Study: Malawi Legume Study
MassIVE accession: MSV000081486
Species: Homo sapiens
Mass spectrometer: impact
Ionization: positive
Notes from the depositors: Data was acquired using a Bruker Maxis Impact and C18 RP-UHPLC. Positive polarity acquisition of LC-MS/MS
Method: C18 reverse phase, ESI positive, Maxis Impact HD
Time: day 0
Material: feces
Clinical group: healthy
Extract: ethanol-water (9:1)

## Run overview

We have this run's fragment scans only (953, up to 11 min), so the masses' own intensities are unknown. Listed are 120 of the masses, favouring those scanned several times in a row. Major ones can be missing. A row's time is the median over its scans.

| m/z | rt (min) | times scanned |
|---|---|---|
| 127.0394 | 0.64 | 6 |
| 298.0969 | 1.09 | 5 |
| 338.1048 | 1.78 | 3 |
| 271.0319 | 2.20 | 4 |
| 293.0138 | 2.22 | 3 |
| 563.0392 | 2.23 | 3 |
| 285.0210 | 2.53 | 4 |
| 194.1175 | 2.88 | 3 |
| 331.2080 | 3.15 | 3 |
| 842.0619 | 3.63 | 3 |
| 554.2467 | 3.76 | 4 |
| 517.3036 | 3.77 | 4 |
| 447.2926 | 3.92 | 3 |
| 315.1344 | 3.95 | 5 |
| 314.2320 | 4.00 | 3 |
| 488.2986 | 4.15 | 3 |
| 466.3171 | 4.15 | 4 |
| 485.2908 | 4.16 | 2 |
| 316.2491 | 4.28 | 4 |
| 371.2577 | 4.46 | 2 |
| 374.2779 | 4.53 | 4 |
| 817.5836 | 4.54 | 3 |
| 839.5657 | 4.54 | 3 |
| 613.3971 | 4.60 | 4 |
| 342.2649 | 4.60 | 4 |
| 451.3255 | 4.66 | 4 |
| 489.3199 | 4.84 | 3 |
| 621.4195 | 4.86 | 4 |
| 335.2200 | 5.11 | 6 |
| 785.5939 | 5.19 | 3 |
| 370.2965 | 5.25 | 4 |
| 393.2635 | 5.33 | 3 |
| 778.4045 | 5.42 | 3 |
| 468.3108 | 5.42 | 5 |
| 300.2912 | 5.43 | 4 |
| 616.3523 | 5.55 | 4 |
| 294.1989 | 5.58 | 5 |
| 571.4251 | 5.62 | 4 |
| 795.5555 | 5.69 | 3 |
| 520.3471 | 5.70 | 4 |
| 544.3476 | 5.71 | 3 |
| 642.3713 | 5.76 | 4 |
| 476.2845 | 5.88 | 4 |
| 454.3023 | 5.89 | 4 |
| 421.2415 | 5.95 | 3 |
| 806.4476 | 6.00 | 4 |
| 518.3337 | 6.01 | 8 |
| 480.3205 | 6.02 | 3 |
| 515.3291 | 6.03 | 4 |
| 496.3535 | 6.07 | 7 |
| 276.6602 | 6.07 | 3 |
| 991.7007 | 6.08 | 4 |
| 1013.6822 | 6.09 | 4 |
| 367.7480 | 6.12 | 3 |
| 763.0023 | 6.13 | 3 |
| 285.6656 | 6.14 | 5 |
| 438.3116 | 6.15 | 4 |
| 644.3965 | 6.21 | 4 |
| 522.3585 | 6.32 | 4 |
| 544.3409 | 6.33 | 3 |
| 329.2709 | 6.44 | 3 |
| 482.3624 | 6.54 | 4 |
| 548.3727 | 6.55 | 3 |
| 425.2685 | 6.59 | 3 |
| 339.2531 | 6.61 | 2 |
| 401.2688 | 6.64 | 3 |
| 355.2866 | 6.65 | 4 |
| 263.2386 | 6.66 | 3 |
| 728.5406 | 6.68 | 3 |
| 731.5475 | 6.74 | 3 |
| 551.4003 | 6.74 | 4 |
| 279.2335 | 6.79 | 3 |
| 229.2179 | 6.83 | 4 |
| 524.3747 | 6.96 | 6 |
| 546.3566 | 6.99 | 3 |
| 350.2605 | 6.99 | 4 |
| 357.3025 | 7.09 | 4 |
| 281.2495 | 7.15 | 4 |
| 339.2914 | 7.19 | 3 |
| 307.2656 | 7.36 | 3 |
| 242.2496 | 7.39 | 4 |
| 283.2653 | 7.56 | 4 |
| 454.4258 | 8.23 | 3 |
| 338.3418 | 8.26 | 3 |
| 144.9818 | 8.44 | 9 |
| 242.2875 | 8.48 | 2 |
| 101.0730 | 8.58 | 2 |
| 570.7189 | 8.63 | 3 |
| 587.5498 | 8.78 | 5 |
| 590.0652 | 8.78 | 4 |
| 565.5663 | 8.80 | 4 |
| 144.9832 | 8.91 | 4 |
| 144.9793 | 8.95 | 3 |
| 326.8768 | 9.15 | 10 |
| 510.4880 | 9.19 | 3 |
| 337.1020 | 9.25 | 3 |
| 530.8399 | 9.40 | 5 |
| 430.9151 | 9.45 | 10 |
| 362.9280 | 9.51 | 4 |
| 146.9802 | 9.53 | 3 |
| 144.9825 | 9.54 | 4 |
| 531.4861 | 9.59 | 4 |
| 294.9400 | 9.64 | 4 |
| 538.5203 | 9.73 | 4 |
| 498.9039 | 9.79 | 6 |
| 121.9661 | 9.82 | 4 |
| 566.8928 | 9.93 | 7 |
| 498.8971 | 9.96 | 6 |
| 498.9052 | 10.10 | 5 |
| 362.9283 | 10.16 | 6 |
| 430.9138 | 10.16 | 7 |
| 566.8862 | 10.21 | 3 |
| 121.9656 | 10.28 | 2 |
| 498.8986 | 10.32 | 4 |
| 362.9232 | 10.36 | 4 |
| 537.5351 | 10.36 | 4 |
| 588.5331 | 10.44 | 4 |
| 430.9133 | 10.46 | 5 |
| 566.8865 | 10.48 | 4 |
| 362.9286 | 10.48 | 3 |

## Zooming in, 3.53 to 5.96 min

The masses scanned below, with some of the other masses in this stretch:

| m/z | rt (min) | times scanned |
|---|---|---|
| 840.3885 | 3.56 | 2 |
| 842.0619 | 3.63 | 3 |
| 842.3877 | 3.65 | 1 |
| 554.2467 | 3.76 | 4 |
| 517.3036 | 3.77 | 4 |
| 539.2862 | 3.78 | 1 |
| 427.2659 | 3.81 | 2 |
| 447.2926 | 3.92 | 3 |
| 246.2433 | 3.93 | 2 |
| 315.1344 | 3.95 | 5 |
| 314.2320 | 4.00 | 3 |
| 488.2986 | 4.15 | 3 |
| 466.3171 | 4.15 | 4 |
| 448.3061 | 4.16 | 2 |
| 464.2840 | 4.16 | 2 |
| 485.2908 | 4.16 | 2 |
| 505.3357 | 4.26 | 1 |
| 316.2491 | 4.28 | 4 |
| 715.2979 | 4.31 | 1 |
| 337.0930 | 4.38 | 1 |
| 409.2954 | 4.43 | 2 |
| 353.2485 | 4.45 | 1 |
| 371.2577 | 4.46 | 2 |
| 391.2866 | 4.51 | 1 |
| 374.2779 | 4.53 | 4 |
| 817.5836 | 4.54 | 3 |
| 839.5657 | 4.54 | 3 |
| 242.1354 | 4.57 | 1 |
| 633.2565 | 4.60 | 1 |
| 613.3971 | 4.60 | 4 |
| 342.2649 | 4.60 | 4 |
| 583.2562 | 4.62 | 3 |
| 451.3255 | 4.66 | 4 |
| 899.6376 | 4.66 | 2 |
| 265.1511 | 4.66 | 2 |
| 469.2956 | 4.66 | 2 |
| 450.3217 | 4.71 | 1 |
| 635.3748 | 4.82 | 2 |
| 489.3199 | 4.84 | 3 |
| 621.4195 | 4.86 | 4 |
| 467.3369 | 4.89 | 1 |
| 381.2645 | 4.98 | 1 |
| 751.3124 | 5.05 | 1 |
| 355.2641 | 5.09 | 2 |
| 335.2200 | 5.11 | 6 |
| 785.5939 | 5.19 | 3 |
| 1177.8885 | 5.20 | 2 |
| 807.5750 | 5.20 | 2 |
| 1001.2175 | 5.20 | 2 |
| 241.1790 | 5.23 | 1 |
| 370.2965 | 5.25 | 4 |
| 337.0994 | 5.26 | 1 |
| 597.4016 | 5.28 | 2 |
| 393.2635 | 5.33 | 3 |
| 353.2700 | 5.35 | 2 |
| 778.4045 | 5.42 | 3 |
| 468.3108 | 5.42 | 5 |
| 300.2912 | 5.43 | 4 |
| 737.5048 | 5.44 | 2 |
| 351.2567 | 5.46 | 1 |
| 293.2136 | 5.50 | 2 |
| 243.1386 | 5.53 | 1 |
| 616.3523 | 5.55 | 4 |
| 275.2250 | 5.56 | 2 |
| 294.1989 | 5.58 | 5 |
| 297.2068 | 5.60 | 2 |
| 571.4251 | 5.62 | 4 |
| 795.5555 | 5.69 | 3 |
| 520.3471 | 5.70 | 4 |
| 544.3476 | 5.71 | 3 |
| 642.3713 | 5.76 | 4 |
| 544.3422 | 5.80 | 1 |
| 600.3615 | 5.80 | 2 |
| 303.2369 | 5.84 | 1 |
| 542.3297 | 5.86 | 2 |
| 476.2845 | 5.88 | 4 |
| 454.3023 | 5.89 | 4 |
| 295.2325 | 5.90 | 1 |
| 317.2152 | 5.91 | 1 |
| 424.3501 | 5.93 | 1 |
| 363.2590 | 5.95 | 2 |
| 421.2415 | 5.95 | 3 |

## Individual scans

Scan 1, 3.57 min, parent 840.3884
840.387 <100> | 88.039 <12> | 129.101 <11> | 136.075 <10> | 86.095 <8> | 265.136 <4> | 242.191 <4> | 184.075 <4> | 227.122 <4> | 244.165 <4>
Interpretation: Small ions: 88.039 C3H6NO2+, 86.095 C5H12N+. Formula: undetermined. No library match.

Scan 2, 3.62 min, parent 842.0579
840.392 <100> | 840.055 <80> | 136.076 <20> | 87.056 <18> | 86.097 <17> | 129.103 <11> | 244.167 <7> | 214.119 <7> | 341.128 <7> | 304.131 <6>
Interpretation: Small ions: 87.056 C3H7N2O+, 86.097 C5H12N+. Formula: undetermined. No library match.

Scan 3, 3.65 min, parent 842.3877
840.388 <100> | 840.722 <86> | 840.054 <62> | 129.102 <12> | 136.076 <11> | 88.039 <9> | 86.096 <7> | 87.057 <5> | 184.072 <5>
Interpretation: Small ions: 88.039 C3H6NO2+, 87.057 C3H7N2O+, 86.096 C5H12N+. Formula: undetermined. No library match.

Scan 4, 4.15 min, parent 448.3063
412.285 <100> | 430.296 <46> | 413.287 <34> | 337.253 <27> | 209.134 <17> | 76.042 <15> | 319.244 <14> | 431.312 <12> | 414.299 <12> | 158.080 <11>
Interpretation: Tentatively glycocholic acid, CC(CCC(=O)NCC(=O)O)C1CCC2C3C(O)CC4CC(O)CCC4(C)C3CC(O)C12C (C26H43NO6, [M+H-H2O]+). Class: Steroids and steroid derivatives.
Structure candidates, most likely first:
glycocholic acid, CC(CCC(=O)NCC(=O)O)C1CCC2C3C(O)CC4CC(O)CCC4(C)C3CC(O)C12C as [M+H-H2O]+ (60%)
7-oxo-glycolithocholate, CC(CCC(=O)NCC(=O)O)C1CCC2C3C(=O)CC4CC(O)CCC4(C)C3CCC12C as [M+H]+ (7%)
not listed (33%)
Peaks:
430.296 = C26H40NO4+ (H2O lost)
412.285 = C26H38NO3+ (2 H2O lost)
337.253 = C24H33O+
319.244 = C24H31+
209.134 = C16H17+
158.080 = C7H12NO3+

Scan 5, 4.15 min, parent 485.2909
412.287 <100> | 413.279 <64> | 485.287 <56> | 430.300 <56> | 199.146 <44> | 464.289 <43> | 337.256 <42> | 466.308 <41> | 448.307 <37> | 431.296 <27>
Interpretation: Ion formula probably C27H42NaO6+. This ion alone may not settle the call. Some main peaks are unassigned, so the spectrum may be mixed.

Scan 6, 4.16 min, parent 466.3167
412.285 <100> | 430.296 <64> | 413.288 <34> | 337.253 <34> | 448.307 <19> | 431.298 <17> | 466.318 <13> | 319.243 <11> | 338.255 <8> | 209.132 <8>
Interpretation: Appears at about the same time as scan 4, and the two masses fit one molecule, C26H43NO6, as [M+H-H2O]+ there and [M+H]+ here. C26H43NO6, seen as [M+H]+. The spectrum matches glycocholic acid, CC(CCC(=O)NCC(=O)O)C1CCC2C3C(O)CC4CC(O)CCC4(C)C3CC(O)C12C (MSI level 2).
Peaks:
466.318 = precursor
448.307 = C26H42NO5+ (H2O lost)
430.296 = C26H40NO4+ (2 H2O lost)
412.285 = C26H38NO3+ (3 H2O lost)
337.253 = C24H33O+
319.243 = C24H31+
209.132 = C16H17+

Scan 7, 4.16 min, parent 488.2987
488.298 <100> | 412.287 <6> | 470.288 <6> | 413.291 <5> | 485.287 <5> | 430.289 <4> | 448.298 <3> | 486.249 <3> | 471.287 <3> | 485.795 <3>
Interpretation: Elutes with scan 6, and the two masses fit one molecule, C26H43NO6, as [M+H]+ there and [M+Na]+ here. [M+Na]+ of C26H43NO6; a weak lead is glycocholic acid, CC(CCC(=O)NCC(=O)O)C1CCC2C3C(O)CC4CC(O)CCC4(C)C3CC(O)C12C or something close to it.

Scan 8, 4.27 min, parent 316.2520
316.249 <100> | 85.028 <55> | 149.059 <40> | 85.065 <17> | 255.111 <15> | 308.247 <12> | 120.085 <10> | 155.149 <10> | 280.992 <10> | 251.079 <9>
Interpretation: The ion is C17H34NO4+. A better scan would help confirm this.

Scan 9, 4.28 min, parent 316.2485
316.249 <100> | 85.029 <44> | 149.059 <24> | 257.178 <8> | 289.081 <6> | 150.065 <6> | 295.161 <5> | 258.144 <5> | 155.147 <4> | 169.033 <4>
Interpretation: Ion formula probably C17H34NO4+.
Peaks:
316.249 = precursor
257.178 = C14H25O4+ (C3H9N lost)
149.059 = C9H9O2+
85.029 = C4H5O2+

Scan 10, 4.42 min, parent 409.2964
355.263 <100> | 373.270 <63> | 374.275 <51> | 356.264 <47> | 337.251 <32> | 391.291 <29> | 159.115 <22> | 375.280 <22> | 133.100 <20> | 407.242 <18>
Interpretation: The ion is C24H41O5+. Some main peaks are unassigned, so the spectrum may be mixed.

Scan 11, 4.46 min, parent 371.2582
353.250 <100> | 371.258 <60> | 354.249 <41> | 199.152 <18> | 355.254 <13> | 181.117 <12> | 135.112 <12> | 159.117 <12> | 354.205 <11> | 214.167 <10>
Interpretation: Ion formula probably C24H35O3+. May be an in-source fragment.

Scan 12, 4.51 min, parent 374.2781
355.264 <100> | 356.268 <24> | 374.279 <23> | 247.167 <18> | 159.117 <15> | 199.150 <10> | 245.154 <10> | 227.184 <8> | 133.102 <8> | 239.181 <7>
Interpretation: Candidate ion formulas, none certain: C22H36N3O2+, score 0.60. If right, neutral C22H35N3O2, [M+H]+. Under C22H36N3O2+: fragments: 245.154 C16H21O2+, 239.181 C18H23+, 199.150 C15H19+, 159.117 C12H15+, 133.102 C10H13+. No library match.

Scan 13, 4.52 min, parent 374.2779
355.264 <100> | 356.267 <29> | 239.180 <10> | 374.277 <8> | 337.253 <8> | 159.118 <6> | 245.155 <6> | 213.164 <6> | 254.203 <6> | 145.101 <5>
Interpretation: Candidate ion formulas, none certain: C22H36N3O2+, score 0.58. If right, neutral C22H35N3O2, [M+H]+. Under C22H36N3O2+: fragments: 245.155 C16H21O2+, 239.180 C18H23+, 213.164 C16H21+, 159.118 C12H15+, 145.101 C11H13+. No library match.

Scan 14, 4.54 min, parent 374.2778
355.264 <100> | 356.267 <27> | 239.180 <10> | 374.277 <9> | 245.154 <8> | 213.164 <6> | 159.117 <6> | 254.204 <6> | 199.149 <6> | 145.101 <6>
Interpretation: Candidate ion formulas, none certain: C22H36N3O2+, score 0.54. If right, neutral C22H35N3O2, [M+H]+. Under C22H36N3O2+: peaks explained: 245.154 C16H21O2+, 239.180 C18H23+, 213.164 C16H21+, 199.149 C15H19+, 159.117 C12H15+, 145.101 C11H13+. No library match.

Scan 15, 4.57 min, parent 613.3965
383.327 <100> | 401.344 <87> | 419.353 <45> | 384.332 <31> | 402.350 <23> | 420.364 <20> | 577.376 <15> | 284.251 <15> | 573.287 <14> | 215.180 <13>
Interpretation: The ion is C33H57O10+.
Peaks:
577.376 = C33H53O8+ (2 H2O lost)
419.353 = C27H47O3+
401.344 = C27H45O2+
215.180 = C16H23+

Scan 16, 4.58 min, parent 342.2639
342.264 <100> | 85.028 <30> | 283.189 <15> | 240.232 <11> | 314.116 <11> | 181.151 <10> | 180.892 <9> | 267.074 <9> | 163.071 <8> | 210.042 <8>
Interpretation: Ion formula probably C19H36NO4+.

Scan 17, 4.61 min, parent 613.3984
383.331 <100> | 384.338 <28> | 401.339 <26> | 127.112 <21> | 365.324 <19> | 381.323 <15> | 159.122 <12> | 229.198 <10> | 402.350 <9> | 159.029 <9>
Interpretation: Ion formula probably C33H57O10+. Class: Steroids and steroid derivatives.
Structure candidates for C33H56O10 [M+H]+, most likely first:
cholestane-3,7,12,25-tetrol-3-glucuronide, CC(CCCC(C)(C)O)C1CCC2C3C(O)CC4CC(OC5OC(C(=O)O)C(O)C(O)C5O)CCC4(C)C3CC(O)C12C (20%)
not listed (80%)
Peaks:
401.339 = C27H45O2+
383.331 = C27H43O+
229.198 = C17H25+
159.029 = C6H7O5+
127.112 = C8H15O+

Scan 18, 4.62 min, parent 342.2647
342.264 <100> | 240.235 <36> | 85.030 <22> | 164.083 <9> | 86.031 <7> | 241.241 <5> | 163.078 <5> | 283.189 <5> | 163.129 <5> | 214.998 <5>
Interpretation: The ion is C19H36NO4+. A better scan would help confirm this.
Peaks:
342.264 = precursor
283.189 = C16H27O4+ (C3H9N lost)
240.235 = C15H30NO+
85.030 = C4H5O2+

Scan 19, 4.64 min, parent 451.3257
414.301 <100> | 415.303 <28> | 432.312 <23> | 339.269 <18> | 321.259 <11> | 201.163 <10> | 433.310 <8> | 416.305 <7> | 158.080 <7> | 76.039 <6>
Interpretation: [M+H]+ of C26H43NO5; probably Glycoursodeoxycholic acid, CC(CCC(=O)NCC(=O)O)C1CCC2C3C(O)CC4CC(O)CCC4(C)C3CCC12C or a near isomer. Class: Steroids and steroid derivatives. The selected precursor is its M+1 isotope peak.

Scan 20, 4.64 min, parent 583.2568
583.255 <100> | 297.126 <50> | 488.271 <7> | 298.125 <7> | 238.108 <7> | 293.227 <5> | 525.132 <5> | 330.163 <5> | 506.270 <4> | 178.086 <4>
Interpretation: Ion formula probably C33H35N4O6+.
Peaks:
583.255 = precursor
330.163 = C21H20N3O+
298.125 = C21H16NO+
238.108 = C12H16NO4+
178.086 = C10H12NO2+

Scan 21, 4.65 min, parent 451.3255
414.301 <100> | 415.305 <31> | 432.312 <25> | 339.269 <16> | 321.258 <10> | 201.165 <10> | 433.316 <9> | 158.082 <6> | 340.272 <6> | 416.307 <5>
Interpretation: [M+H]+ of C26H43NO5; probably Glycoursodeoxycholic acid, CC(CCC(=O)NCC(=O)O)C1CCC2C3C(O)CC4CC(O)CCC4(C)C3CCC12C or a near isomer. The selected precursor is its M+1 isotope peak.

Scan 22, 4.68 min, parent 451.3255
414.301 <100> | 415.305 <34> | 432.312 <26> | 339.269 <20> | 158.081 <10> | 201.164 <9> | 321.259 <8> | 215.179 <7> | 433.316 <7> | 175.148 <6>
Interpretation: Glycoursodeoxycholic acid, CC(CCC(=O)NCC(=O)O)C1CCC2C3C(O)CC4CC(O)CCC4(C)C3CCC12C or a close isomer (C26H43NO5, [M+H]+). Class: Steroids and steroid derivatives. The selected precursor is its M+1 isotope peak.

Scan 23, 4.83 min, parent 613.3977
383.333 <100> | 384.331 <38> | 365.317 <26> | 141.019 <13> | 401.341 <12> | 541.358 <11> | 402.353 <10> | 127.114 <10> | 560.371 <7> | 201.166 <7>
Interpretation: [M+H]+ of C33H56O10; a weak lead is cholestane-3,7,12,25-tetrol-3-glucuronide, CC(CCCC(C)(C)O)C1CCC2C3C(O)CC4CC(OC5OC(C(=O)O)C(O)C(O)C5O)CCC4(C)C3CC(O)C12C or something close to it.
Structure candidates for C33H56O10 [M+H]+, most likely first:
cholestane-3,7,12,25-tetrol-3-glucuronide, CC(CCCC(C)(C)O)C1CCC2C3C(O)CC4CC(OC5OC(C(=O)O)C(O)C(O)C5O)CCC4(C)C3CC(O)C12C (19%)
not listed (81%)
Peaks:
541.358 = C33H49O6+
401.341 = C27H45O2+
383.333 = C27H43O+
201.166 = C15H21+
141.019 = C6H5O4+
127.114 = C8H15O+

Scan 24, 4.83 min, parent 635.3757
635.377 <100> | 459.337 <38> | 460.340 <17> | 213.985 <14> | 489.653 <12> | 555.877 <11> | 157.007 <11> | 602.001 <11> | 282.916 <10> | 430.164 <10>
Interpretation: Ion formula probably C33H56NaO10+. A better scan would help confirm this.

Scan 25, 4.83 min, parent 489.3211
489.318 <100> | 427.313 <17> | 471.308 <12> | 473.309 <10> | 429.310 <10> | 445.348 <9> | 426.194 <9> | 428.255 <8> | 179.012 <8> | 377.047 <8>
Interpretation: Ion formula probably C27H46NaO6+. This ion alone may not settle the call.

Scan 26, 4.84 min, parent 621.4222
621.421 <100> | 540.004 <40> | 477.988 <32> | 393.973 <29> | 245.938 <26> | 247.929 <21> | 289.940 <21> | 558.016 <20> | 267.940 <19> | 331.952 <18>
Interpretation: The ion is C30H62NaO11+. This ion alone may not settle the call. Some main peaks are unassigned, so the spectrum may be mixed.

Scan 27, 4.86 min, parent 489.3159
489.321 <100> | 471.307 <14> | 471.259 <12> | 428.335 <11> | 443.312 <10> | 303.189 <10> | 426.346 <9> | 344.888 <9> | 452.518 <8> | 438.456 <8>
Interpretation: Ion formula probably C27H46NaO6+. This ion alone may not settle the call.

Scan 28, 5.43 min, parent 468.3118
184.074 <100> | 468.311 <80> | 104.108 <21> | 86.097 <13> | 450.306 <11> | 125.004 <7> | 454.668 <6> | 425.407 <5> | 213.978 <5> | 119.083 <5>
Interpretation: Lipid: LPC 14:0 (C22H46NO7P, [M+H]+). Branching and the place of the chain on the backbone are not determined.
Peaks:
468.311 = precursor
104.108 = C5H14NO+
86.097 = C5H12N+

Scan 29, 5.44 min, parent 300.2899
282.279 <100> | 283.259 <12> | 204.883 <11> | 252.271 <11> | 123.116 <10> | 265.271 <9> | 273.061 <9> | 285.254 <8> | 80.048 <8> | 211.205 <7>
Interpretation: The ion is C18H38NO2+.
Peaks:
282.279 = C18H36NO+ (H2O lost)
252.271 = C17H34N+ (CH4O2 lost)
211.205 = C14H27O+ (C4H11NO lost)
123.116 = C9H15+
80.048 = C5H6N+

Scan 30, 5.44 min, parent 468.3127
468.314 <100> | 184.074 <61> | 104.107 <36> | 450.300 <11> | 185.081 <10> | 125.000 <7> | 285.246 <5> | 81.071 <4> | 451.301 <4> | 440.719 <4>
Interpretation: [M]+ of C22H47NO7P. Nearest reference: LPC 14:0; the fit is partial. Branching and the place of the chain on the backbone are not determined.
Peaks:
468.314 = precursor
450.300 = C22H45NO6P+ (H2O lost)
285.246 = C17H33O3+
125.000 = C2H6O4P+
104.107 = C5H14NO+

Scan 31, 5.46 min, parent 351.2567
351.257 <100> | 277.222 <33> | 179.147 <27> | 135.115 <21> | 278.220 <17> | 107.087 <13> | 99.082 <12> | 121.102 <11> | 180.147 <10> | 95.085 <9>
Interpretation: Ion formula probably C21H35O4+. A better scan would help confirm this.

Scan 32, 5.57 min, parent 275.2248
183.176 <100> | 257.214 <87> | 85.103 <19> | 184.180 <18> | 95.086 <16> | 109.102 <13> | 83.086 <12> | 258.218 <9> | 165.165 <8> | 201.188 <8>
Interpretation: Lipid MG 12:0 (C15H30O4, [M+H]+); chains and positions are not fixed.
Peaks:
257.214 = C15H29O3+ (H2O lost)
183.176 = C12H23O+ (C3H8O3 lost)
165.165 = C12H21+
109.102 = C8H13+
95.086 = C7H11+
85.103 = C6H13+
83.086 = C6H11+

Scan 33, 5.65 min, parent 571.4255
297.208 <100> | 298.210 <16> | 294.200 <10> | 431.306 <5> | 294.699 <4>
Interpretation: Elutes with scan 32, and the two masses fit one molecule, C15H30O4, as [M+H]+ there and [2M+Na]+ here. That would make the ion C30H60NaO8+.
Peaks:
431.306 = C23H43O7+

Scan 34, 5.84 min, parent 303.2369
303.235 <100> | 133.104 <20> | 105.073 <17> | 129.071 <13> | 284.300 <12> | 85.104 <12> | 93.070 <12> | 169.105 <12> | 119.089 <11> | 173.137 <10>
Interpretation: Candidate ion formulas, none certain: C17H35O2S+, score 0.72. If right, neutral C17H34O2S, [M+H]+. Under C17H35O2S+: fragment formulas: 173.137 C10H21S+, 133.104 C7H17S+, 119.089 C6H15S+, 105.073 C5H13S+, 93.070 C7H9+. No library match.

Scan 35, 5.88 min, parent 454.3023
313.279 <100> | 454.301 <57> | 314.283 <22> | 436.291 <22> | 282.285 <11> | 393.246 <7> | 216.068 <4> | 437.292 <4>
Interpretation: Ion formula probably C22H46O7P+. The selected precursor is its M+1 isotope peak.

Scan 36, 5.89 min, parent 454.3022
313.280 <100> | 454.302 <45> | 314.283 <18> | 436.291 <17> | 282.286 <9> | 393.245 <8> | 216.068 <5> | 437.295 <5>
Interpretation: Ion formula probably C22H46O7P+. The selected precursor is its M+1 isotope peak.

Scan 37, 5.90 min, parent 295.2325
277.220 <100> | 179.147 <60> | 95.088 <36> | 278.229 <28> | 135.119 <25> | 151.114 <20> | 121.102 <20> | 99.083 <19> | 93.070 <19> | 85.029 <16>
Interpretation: Mass differences fit H2O to 277.220. Small ions: 95.088 C7H11+, 85.029 C4H5O2+. Formula: undetermined. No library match.

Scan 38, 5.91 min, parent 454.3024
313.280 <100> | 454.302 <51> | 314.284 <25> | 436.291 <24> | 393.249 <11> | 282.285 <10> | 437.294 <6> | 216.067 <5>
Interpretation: Mass differences fit H2O to 436.291, C2H8NO4P to 313.280. Formula: undetermined. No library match.

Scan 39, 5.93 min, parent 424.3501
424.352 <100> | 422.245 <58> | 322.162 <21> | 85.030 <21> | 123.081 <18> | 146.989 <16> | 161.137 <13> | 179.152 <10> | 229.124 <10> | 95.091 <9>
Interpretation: Small ions: 85.030 C4H5O2+. Formula: undetermined. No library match.

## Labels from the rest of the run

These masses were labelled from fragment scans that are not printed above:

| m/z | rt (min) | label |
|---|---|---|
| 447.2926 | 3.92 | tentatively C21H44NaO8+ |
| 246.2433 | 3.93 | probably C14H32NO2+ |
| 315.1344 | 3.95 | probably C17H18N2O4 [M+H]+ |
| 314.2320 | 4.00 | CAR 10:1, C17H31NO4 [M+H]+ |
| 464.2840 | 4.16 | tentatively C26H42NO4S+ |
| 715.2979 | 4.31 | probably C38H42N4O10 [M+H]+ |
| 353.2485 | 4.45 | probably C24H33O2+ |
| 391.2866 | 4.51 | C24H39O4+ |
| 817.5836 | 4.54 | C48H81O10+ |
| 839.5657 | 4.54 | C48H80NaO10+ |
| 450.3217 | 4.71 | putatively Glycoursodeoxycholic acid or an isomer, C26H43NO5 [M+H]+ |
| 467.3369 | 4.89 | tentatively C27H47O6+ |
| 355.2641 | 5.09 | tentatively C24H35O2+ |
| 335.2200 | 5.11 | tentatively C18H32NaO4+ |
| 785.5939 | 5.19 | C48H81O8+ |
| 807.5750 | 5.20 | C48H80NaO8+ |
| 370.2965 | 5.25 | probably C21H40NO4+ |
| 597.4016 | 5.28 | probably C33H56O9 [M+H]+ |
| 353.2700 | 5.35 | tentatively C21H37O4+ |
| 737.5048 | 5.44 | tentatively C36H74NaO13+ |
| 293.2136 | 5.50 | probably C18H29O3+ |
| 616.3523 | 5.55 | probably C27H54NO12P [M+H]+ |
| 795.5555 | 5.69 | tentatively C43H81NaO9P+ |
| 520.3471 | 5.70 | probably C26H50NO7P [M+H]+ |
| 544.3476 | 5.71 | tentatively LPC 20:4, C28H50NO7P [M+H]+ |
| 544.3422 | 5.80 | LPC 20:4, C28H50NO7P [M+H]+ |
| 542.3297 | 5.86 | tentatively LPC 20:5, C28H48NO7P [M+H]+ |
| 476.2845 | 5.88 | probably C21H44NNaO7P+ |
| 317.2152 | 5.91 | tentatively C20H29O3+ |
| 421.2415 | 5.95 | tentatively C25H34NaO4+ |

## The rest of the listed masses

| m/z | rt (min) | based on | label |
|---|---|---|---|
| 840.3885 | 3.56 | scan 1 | unknown |
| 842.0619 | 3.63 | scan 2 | unknown |
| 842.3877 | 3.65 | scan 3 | unknown |
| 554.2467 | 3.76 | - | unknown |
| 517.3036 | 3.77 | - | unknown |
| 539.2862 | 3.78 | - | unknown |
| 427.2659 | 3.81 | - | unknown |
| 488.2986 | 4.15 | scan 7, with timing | probably [M+Na]+ of the molecule that gives 466.3171 (putatively glycocholic acid) |
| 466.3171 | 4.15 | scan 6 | putatively glycocholic acid, C26H43NO6 [M+H]+ |
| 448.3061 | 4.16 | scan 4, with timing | probably [M+H-H2O]+ of the molecule that gives 466.3171 (putatively glycocholic acid) |
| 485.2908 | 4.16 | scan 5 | tentatively C27H42NaO6+ (the spectrum may be mixed) |
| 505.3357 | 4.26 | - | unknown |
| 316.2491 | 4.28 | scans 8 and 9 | probably C17H34NO4+ |
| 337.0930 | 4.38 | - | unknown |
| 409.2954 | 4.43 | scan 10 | probably C24H41O5+ (the spectrum may be mixed) |
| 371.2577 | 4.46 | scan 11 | tentatively C24H35O3+ |
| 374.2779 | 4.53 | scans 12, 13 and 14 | unknown |
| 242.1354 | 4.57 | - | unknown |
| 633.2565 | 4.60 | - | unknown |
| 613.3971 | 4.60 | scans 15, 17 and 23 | tentatively cholestane-3,7,12,25-tetrol-3-glucuronide or an isomer, C33H56O10 [M+H]+ |
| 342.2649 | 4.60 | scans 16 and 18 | tentatively C19H36NO4+ |
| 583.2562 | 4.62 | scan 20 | tentatively C33H35N4O6+ |
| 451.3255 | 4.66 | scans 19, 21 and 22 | perhaps an isotope peak of C26H44NO5+ |
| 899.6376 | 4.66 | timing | probably [2M+H]+ of the molecule that gives 450.3217 (putatively Glycoursodeoxycholic acid or an isomer) |
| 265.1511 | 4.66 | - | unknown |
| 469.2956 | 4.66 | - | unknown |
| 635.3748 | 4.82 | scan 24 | tentatively C33H56NaO10+ |
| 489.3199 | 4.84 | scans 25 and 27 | tentatively C27H46NaO6+ |
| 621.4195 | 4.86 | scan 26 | probably C30H62NaO11+ (the spectrum may be mixed) |
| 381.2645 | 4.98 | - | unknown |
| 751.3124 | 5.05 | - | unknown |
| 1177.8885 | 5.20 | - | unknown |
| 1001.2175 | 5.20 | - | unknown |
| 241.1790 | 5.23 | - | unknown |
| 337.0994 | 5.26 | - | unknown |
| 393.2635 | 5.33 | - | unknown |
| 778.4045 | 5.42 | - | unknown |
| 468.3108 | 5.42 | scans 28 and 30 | LPC 14:0, C22H46NO7P [M+H]+ |
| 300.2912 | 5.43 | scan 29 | C18H38NO2+ |
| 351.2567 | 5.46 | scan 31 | tentatively C21H35O4+ |
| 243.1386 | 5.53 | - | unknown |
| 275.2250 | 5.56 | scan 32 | MG 12:0, C15H30O4 [M+H]+ |
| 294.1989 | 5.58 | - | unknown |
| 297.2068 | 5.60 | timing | probably [M+Na]+ of the molecule that gives 275.2250 (MG 12:0) |
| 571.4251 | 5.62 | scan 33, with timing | probably [2M+Na]+ of the molecule that gives 275.2250 (MG 12:0) |
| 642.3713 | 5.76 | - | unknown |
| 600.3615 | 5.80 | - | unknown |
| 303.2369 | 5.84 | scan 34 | unknown |
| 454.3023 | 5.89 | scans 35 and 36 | perhaps an isotope peak of C22H46O7P+ |
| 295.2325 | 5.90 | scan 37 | unknown |
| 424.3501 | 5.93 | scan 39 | unknown |
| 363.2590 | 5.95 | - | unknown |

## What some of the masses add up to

- At 4.15 min, 3 masses probably come from one molecule, putatively glycocholic acid (C26H43NO6): 466.3171 [M+H]+, 488.2986 [M+Na]+ and 448.3061 [M+H-H2O]+.
- At 4.71 min, 2 masses probably come from one molecule, putatively Glycoursodeoxycholic acid or an isomer (C26H43NO5): 450.3217 [M+H]+ and 899.6376 [2M+H]+.
- At 5.56 min, 3 masses probably come from one molecule, MG 12:0 (C15H30O4): 275.2250 [M+H]+, 297.2068 [M+Na]+ and 571.4251 [2M+Na]+.